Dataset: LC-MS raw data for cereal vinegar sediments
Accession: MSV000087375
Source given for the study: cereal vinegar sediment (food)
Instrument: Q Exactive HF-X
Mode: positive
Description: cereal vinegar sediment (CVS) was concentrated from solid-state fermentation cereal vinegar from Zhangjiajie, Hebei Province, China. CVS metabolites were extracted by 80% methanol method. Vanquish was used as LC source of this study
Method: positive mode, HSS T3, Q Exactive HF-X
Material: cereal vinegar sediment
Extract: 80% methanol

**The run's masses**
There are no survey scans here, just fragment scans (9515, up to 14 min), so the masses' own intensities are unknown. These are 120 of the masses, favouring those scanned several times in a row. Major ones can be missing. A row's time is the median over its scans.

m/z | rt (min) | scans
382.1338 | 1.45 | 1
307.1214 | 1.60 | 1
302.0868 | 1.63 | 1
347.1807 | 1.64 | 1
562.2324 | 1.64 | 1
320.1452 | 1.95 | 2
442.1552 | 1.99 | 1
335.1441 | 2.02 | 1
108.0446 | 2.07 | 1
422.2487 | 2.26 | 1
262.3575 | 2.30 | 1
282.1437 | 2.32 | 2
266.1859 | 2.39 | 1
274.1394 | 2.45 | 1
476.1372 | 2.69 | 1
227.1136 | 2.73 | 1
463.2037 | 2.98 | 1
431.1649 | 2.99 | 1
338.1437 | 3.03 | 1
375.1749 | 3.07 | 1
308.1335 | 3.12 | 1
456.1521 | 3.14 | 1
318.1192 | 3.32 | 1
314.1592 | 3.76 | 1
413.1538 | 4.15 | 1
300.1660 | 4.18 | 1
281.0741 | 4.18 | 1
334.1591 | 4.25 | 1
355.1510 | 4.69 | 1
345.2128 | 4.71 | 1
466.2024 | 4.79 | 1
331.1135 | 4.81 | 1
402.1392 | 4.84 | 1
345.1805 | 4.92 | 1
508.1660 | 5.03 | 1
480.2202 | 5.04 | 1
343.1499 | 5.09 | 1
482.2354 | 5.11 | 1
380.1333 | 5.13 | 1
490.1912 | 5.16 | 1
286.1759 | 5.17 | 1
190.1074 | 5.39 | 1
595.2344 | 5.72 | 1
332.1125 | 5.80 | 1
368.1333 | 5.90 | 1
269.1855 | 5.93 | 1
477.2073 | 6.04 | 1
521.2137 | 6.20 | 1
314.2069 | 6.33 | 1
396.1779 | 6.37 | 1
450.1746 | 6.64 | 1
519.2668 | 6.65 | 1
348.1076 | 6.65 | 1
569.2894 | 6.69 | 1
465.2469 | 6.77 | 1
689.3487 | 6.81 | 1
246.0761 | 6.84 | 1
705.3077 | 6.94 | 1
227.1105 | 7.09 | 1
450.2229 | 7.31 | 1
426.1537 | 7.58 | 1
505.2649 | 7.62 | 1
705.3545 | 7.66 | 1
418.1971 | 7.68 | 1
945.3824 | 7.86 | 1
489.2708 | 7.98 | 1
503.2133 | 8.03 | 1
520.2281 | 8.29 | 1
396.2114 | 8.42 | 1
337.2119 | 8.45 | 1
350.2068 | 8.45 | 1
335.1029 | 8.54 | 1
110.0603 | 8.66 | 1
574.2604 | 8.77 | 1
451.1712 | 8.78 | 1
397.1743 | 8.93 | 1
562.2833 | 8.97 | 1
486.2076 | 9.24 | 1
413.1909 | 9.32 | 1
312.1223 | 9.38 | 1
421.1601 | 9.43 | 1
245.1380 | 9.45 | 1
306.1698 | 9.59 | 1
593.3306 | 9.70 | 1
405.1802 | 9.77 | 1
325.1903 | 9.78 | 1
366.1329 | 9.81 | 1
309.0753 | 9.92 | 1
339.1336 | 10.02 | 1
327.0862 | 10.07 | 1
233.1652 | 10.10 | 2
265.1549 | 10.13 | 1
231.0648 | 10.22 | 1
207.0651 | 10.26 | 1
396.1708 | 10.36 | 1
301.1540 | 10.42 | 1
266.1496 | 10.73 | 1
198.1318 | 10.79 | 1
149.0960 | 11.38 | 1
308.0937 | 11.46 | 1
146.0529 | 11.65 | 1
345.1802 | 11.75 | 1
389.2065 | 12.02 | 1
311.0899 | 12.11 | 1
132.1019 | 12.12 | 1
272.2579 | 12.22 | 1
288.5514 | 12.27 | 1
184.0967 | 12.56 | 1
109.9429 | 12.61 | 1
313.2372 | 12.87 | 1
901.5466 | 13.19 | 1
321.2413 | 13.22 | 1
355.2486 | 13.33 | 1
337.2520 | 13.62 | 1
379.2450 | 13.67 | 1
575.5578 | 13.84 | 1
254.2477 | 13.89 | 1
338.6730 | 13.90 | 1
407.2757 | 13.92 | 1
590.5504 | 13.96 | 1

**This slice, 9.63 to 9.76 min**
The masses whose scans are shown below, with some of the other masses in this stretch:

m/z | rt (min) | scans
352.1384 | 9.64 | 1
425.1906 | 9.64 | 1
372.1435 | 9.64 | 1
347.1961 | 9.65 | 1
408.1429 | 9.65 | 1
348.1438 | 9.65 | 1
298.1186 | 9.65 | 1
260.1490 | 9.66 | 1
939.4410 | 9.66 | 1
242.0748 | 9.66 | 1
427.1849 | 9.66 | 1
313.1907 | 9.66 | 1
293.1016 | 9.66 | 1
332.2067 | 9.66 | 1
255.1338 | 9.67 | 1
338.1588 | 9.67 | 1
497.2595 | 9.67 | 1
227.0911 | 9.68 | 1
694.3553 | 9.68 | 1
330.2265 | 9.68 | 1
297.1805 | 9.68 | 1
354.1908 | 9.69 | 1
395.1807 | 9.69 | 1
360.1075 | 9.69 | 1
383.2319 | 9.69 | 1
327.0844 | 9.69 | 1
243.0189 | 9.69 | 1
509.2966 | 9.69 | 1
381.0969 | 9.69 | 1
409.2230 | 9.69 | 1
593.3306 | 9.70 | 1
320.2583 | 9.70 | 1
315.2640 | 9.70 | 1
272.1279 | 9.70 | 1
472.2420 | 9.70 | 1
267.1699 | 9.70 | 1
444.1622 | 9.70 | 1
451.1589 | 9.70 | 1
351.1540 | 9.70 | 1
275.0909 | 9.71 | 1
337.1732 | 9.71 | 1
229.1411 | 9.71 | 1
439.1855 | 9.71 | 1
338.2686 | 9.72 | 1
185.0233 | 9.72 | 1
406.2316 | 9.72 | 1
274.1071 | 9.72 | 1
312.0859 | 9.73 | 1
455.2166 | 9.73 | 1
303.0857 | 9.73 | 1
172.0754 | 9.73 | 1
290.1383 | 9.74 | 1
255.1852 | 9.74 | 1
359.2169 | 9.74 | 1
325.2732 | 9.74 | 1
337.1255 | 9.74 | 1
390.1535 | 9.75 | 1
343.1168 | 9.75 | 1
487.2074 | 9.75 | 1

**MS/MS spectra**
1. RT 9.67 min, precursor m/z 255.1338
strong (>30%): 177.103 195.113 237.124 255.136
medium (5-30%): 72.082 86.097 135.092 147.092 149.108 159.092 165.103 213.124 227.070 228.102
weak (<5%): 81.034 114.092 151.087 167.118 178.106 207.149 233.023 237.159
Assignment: Composition C12H19N2O4+; not identified further. (p = 1.00).
Fragment ions: 255.136 precursor | 237.124 C12H17N2O3+ (loss of H2O) | 213.124 C10H17N2O3+ (loss of C2H2O) | 195.113 C10H15N2O2+ (loss of C2H4O2) | 177.103 C10H13N2O+ (loss of C2H6O3) | 165.103 C9H13N2O+ (loss of C3H6O3) | 159.092 C10H11N2+ | 149.108 C9H13N2+ (loss of C3H6O4) | 147.092 C9H11N2+ (loss of C3H8O4) | 135.092 C8H11N2+ (loss of C4H8O4) | 86.097 C5H12N+ (loss of C7H7NO4) | 72.082 C4H10N+ (loss of C8H9NO4)

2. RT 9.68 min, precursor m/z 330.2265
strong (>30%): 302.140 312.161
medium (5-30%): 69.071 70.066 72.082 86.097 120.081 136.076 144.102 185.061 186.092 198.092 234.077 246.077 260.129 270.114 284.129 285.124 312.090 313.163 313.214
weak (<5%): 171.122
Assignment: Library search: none. Formula: undetermined. Low-mass fragments fit 144.102 C7H14NO2+, 120.081 C8H10N+, 86.097 C5H12N+, 72.082 C4H10N+, 70.066 C4H8N+, 69.071 C5H9+.

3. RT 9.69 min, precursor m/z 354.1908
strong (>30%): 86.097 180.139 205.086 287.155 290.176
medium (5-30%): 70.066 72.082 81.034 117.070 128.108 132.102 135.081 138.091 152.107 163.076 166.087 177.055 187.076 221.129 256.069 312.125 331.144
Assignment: C18H28NO6+; most likely C18H27NO6 as [M+H]+. No structure assigned. (p = 0.96). Likely class: Carboxylic acids and derivatives.
Fragment ions: 290.176 C17H24NO3+ (loss of CH2O2 + H2O) | 205.086 C12H13O3+ (loss of C6H15NO3) | 187.076 C12H11O2+ | 180.139 C11H18NO+ (loss of C7H10O5) | 177.055 C10H9O3+ (loss of C8H19NO3) | 166.087 C9H12NO2+ (loss of C9H16O4) | 163.076 C10H11O2+ (loss of C8H17NO4) | 152.107 C9H14NO+ | 138.091 C8H12NO+ | 135.081 C9H11O+ | 132.102 C6H14NO2+ | 128.108 C7H14NO+ | 117.070 C9H9+ | 86.097 C5H12N+ | 81.034 C5H5O+ | 72.082 C4H10N+ | 70.066 C4H8N+

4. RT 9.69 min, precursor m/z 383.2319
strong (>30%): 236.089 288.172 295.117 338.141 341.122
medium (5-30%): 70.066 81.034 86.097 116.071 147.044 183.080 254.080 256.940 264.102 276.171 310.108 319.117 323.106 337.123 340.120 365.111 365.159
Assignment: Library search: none. Formula: undetermined. Low-mass fragments fit 116.071 C5H10NO2+, 86.097 C5H12N+, 81.034 C5H5O+, 70.066 C4H8N+.

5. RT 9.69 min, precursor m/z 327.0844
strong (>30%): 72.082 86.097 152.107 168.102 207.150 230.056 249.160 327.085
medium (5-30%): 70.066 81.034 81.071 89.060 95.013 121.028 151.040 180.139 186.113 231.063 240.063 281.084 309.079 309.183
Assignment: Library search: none. Formula: undetermined. Low-mass fragments fit 152.107 C9H14NO+, 95.013 C5H3O2+, 89.060 C4H9O2+, 86.097 C5H12N+, 81.071 C6H9+, 81.034 C5H5O+, 72.082 C4H10N+, 70.066 C4H8N+.

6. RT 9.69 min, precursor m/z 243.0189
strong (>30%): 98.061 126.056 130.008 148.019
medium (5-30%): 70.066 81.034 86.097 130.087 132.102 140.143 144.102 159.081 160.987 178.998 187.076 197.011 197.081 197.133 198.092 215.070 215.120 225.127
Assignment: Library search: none. Formula: undetermined. Low-mass fragments fit 126.056 C6H8NO2+, 81.034 C5H5O+.

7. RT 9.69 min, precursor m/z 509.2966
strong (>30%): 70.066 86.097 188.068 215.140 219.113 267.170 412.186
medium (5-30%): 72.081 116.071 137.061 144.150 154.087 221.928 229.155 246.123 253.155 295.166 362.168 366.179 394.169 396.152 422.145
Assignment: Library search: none. Formula: undetermined. Low-mass fragments fit 154.087 C8H12NO2+, 144.150 C7H18N3+, 116.071 C5H10NO2+, 86.097 C5H12N+, 72.081 C4H10N+, 70.066 C4H8N+.

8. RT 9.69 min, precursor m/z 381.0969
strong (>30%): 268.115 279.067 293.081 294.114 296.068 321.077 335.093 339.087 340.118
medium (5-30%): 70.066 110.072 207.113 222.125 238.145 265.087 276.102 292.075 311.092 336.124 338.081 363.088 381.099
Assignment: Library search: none. Formula: undetermined. Precursor loses H2O to 363.088, C2H2O to 339.087, CH2O2 to 335.093, C2H4O2 to 321.077. Low-mass fragments fit 110.072 C5H8N3+, 70.066 C4H8N+.

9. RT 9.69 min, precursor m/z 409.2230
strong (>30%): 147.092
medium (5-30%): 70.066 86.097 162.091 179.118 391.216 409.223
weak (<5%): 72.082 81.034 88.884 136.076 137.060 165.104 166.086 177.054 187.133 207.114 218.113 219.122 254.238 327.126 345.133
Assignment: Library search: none. Tentative formulas, best first: C23H29N4O3+ 0.85. The first would be C23H28N4O3 as [M+H]+. Under C23H29N4O3+: peaks explained: 391.216 C23H27N4O2+, 179.118 C10H15N2O+, 147.092 C9H11N2+, 86.097 C5H12N+, 81.034 C5H5O+, 72.082 C4H10N+, 70.066 C4H8N+.

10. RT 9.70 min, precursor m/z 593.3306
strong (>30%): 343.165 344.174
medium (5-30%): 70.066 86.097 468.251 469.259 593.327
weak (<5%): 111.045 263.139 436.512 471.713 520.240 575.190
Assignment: C33H45N4O6+; most likely C33H44N4O6 as [M+H]+. No structure assigned. (p = 0.73). Likely class: Tetrapyrroles and derivatives.
Fragment ions: 468.251 C26H34N3O5+ (loss of C7H11NO) | 344.174 C19H24N2O4+• | 343.165 C19H23N2O4+ | 86.097 C5H12N+ | 70.066 C4H8N+
Chance of each structure for C33H44N4O6 [M+H]+: 0.16 CCC1=C(C)C(Cc2[nH]c(C=C3N=C(CC4NC(=O)C(C)C4CC)C(C)=C3CCC(=O)O)c(CCC(=O)O)c2C)NC1=O (in silico) | 0.84 other

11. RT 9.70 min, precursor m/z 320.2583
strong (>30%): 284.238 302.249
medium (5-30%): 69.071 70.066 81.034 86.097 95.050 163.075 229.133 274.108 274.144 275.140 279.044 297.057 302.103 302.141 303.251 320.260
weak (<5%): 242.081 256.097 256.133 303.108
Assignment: C20H34NO2+; most likely C20H33NO2 as [M+H]+. No structure assigned. (p = 0.88).
Fragment ions: 320.260 precursor | 302.249 C20H32NO+ (loss of H2O) | 284.238 C20H30N+ (loss of 2 H2O) | 163.075 C10H11O2+ (loss of C10H23N) | 95.050 C6H7O+ | 86.097 C5H12N+ | 81.034 C5H5O+ | 70.066 C4H8N+ | 69.071 C5H9+

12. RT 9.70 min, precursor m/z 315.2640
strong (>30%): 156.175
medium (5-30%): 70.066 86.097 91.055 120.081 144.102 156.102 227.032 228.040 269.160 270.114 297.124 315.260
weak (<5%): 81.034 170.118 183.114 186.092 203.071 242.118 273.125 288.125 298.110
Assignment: C17H35N2O3+; most likely C17H34N2O3 as [M+H]+. No structure assigned. (p = 0.97). Likely class: Carboxylic acids and derivatives.
Fragment ions: 170.118 C9H16NO2+ (loss of C8H19NO) | 156.175 C10H22N+ (loss of C7H13NO3) | 156.102 C8H14NO2+ (loss of C9H21NO) | 144.102 C7H14NO2+ (loss of C10H21NO) | 120.081 C8H10N+ | 91.055 C7H7+ | 86.097 C5H12N+ | 81.034 C5H5O+ | 70.066 C4H8N+

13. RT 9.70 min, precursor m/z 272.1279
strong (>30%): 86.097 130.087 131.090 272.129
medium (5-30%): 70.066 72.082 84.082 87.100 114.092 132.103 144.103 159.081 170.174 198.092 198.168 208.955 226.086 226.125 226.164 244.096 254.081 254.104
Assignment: Composition C16H18NO3+; not identified further. Another ion of the same compound would help confirm this.

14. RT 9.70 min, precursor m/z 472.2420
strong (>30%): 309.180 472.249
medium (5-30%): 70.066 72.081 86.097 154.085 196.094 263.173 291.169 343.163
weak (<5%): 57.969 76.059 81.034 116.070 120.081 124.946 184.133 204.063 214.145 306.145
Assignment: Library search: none. Formula: undetermined. Low-mass fragments fit 86.097 C5H12N+, 72.081 C4H10N+, 70.066 C4H8N+.

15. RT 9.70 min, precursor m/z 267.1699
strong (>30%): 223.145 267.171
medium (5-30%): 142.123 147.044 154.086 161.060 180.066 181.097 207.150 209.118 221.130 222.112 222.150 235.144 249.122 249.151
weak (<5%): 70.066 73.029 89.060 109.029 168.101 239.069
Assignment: Best ion formula, uncertain: C14H23N2O3+. This scan alone may not settle the call. (p = 0.66).
Fragment ions: 267.171 precursor | 235.144 C13H19N2O2+ (loss of CH4O) | 223.145 C12H19N2O2+ (loss of C2H4O) | 222.150 C13H20NO2+ (loss of CH3NO) | 221.130 C12H17N2O2+ (loss of C2H6O) | 209.118 C12H17O3+ (loss of C2H6N2) | 207.150 C12H19N2O+ (loss of C2H4O2) | 181.097 C9H13N2O2+ (loss of C5H10O) | 180.066 C9H10NO3+ (loss of C5H13N) | 154.086 C8H12NO2+ (loss of C6H11NO) | 142.123 C8H16NO+ (loss of C6H7NO2) | 109.029 C6H5O2+ (loss of C8H18N2O) | 73.029 C3H5O2+ (loss of C11H18N2O) | 70.066 C4H8N+ (loss of C10H15NO3)

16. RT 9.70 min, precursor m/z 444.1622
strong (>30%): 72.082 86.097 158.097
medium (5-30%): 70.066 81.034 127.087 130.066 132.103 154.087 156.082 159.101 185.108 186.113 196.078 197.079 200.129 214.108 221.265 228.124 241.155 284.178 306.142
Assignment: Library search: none. Tentative formulas, best first: C19H22N7O6+ 0.33. Low-mass fragments fit 158.097 C11H12N+, 156.082 C11H10N+, 154.087 C8H12NO2+, 132.103 C6H14NO2+, 130.066 C9H8N+, 127.087 C6H11N2O+, 86.097 C5H12N+, 81.034 C5H5O+, 72.082 C4H10N+.

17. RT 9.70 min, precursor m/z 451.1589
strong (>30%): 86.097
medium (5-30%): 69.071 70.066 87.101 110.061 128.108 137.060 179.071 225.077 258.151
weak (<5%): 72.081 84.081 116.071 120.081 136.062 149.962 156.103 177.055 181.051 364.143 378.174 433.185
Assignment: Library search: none. Formula: undetermined. Low-mass fragments fit 128.108 C7H14NO+, 110.061 C6H8NO+, 86.097 C5H12N+, 70.066 C4H8N+, 69.071 C5H9+.

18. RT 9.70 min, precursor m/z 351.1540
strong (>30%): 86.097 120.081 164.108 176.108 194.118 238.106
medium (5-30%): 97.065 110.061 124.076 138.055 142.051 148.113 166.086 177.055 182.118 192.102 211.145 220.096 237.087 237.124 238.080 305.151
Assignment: Best ion formula, uncertain: C17H23N2O6+. This scan alone may not settle the call. (p = 0.64).
Fragment ions: 305.151 C16H21N2O4+ (loss of CH2O2) | 237.124 C12H17N2O3+ (loss of C5H6O3) | 237.087 C11H13N2O4+ (loss of C6H10O2) | 211.145 C11H19N2O2+ (loss of C6H4O4) | 194.118 C11H16NO2+ (loss of C6H7NO4) | 192.102 C11H14NO2+ (loss of C6H9NO4) | 182.118 C10H16NO2+ (loss of C7H7NO4) | 177.055 C10H9O3+ (loss of C7H14N2O3) | 176.108 C11H14NO+ (loss of C6H9NO5) | 166.086 C9H12NO2+ (loss of C8H11NO4) | 164.108 C10H14NO+ (loss of C7H9NO5) | 148.113 C10H14N+ | 142.051 C6H8NO3+ | 138.055 C7H8NO2+ | 124.076 C7H10NO+ | 120.081 C8H10N+ | 110.061 C6H8NO+ | 97.065 C6H9O+ | 86.097 C5H12N+

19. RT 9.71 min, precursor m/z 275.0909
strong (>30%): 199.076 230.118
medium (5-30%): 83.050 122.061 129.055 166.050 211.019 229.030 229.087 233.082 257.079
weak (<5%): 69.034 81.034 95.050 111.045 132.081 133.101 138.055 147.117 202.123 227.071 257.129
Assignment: Best ion formula, uncertain: C15H15O5+. Some main peaks are unassigned, so the spectrum may be mixed.

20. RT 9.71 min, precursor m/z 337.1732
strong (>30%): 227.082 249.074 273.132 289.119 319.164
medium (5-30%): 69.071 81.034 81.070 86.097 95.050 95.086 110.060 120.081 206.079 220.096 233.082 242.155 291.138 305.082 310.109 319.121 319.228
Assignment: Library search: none. Formula: undetermined. Precursor loses H2O to 319.164. Low-mass fragments fit 120.081 C8H10N+, 110.060 C6H8NO+, 95.086 C7H11+, 95.050 C6H7O+, 86.097 C5H12N+, 81.070 C6H9+, 81.034 C5H5O+.

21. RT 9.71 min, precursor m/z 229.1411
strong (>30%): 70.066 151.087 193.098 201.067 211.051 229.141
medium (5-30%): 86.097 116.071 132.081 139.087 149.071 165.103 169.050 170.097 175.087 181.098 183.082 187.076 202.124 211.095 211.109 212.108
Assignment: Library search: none. Formula: undetermined. Low-mass fragments fit 132.081 C9H10N+, 86.097 C5H12N+.

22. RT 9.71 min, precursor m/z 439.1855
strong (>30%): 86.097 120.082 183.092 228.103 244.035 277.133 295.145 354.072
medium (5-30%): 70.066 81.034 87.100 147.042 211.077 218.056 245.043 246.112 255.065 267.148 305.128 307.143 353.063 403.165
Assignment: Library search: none. Formula: undetermined. Low-mass fragments fit 120.082 C8H10N+, 86.097 C5H12N+, 81.034 C5H5O+, 70.066 C4H8N+.

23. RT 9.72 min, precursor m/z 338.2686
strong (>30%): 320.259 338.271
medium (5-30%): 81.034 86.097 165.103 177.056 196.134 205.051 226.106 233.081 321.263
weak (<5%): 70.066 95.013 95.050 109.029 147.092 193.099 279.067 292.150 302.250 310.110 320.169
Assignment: C20H36NO3+; most likely C20H35NO3 as [M+H]+. No structure assigned. (p = 0.93).
Fragment ions: 338.271 precursor | 320.259 C20H34NO2+ (loss of H2O) | 302.250 C20H32NO+ (loss of 2 H2O) | 196.134 C11H18NO2+ (loss of C9H18O) | 95.050 C6H7O+ | 86.097 C5H12N+ | 81.034 C5H5O+ | 70.066 C4H8N+

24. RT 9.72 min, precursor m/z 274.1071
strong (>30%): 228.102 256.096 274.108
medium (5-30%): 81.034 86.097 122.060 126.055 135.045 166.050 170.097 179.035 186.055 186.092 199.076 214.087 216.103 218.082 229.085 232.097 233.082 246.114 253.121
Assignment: Composition C15H16NO4+; not identified further. (p = 1.00).
Fragment ions: 274.108 precursor | 246.114 C14H16NO3+ (loss of CO) | 233.082 C13H13O4+ (loss of C2H3N) | 232.097 C13H14NO3+ (loss of C2H2O) | 228.102 C14H14NO2+ (loss of CH2O2) | 218.082 C12H12NO3+ (loss of C3H4O) | 216.103 C13H14NO2+ (loss of C2H2O2) | 214.087 C13H12NO2+ (loss of C2H4O2) | 199.076 C13H11O2+ (loss of C2H5NO2) | 186.092 C12H12NO+ (loss of C3H4O3) | 186.055 C11H8NO2+ (loss of C4H8O2) | 179.035 C9H7O4+ (loss of C6H9N) | 170.097 C12H12N+ (loss of C3H4O4) | 166.050 C8H8NO3+ (loss of C7H8O) | 135.045 C8H7O2+ (loss of C7H9NO2) | 126.055 C6H8NO2+ (loss of C9H8O2) | 122.060 C7H8NO+ (loss of C8H8O3) | 81.034 C5H5O+ (loss of C10H11NO3)

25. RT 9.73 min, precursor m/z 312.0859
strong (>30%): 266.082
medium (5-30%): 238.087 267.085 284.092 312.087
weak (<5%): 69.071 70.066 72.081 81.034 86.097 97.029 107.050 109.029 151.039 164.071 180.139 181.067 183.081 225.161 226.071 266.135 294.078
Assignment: C17H14NO5+; most likely C17H13NO5 as [M+H]+. No structure assigned. (p = 0.71).
Fragment ions: 312.087 precursor | 284.092 C16H14NO4+ (loss of CO) | 266.082 C16H12NO3+ (loss of CH2O2) | 238.087 C15H12NO2+ (loss of C2H2O3) | 164.071 C9H10NO2+ (loss of C8H4O3) | 97.029 C5H5O2+

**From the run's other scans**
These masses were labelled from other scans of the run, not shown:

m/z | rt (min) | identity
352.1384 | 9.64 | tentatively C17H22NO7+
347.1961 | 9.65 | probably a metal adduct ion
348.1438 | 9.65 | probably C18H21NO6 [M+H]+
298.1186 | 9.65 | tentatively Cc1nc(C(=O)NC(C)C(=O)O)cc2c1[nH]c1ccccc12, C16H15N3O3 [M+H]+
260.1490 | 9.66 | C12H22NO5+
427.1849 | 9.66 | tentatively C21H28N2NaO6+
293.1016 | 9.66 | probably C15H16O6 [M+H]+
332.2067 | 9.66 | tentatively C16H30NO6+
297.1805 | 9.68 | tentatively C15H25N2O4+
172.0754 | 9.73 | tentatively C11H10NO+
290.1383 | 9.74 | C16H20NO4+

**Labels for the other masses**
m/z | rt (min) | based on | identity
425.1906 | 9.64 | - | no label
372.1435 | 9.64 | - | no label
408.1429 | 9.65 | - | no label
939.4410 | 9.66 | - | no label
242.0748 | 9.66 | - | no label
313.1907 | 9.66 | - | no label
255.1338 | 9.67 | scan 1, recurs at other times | C12H19N2O4+ (perhaps background, or a peak's tail)
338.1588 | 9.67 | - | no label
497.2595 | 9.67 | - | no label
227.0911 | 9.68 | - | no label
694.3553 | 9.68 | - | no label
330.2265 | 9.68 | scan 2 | no label
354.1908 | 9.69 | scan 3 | probably C18H27NO6 [M+H]+
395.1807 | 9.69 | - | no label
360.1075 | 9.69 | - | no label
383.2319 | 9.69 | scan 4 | no label
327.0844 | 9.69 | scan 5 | no label
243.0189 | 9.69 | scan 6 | no label
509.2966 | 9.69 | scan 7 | no label
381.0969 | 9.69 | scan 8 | no label
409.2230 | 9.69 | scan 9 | no label
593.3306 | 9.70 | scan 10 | probably C33H44N4O6 [M+H]+
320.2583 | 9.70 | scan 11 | probably C20H33NO2 [M+H]+
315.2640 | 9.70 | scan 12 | probably C17H34N2O3 [M+H]+
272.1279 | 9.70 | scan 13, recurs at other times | probably C16H18NO3+ (perhaps background, or a peak's tail)
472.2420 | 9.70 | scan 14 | no label
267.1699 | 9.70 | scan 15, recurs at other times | tentatively C14H23N2O3+ (perhaps background, or a peak's tail)
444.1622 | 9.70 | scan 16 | no label
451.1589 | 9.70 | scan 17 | no label
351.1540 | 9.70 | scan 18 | tentatively C17H23N2O6+
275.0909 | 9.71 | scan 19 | tentatively C15H15O5+ (the spectrum may be mixed)
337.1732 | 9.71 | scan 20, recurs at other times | no label (perhaps background, or a peak's tail)
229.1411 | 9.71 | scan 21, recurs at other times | no label (perhaps background, or a peak's tail)
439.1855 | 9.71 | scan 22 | no label
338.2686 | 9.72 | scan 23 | probably C20H35NO3 [M+H]+
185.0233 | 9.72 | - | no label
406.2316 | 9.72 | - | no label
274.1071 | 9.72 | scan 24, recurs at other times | C15H16NO4+ (perhaps background, or a peak's tail)
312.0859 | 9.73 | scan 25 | probably C17H13NO5 [M+H]+
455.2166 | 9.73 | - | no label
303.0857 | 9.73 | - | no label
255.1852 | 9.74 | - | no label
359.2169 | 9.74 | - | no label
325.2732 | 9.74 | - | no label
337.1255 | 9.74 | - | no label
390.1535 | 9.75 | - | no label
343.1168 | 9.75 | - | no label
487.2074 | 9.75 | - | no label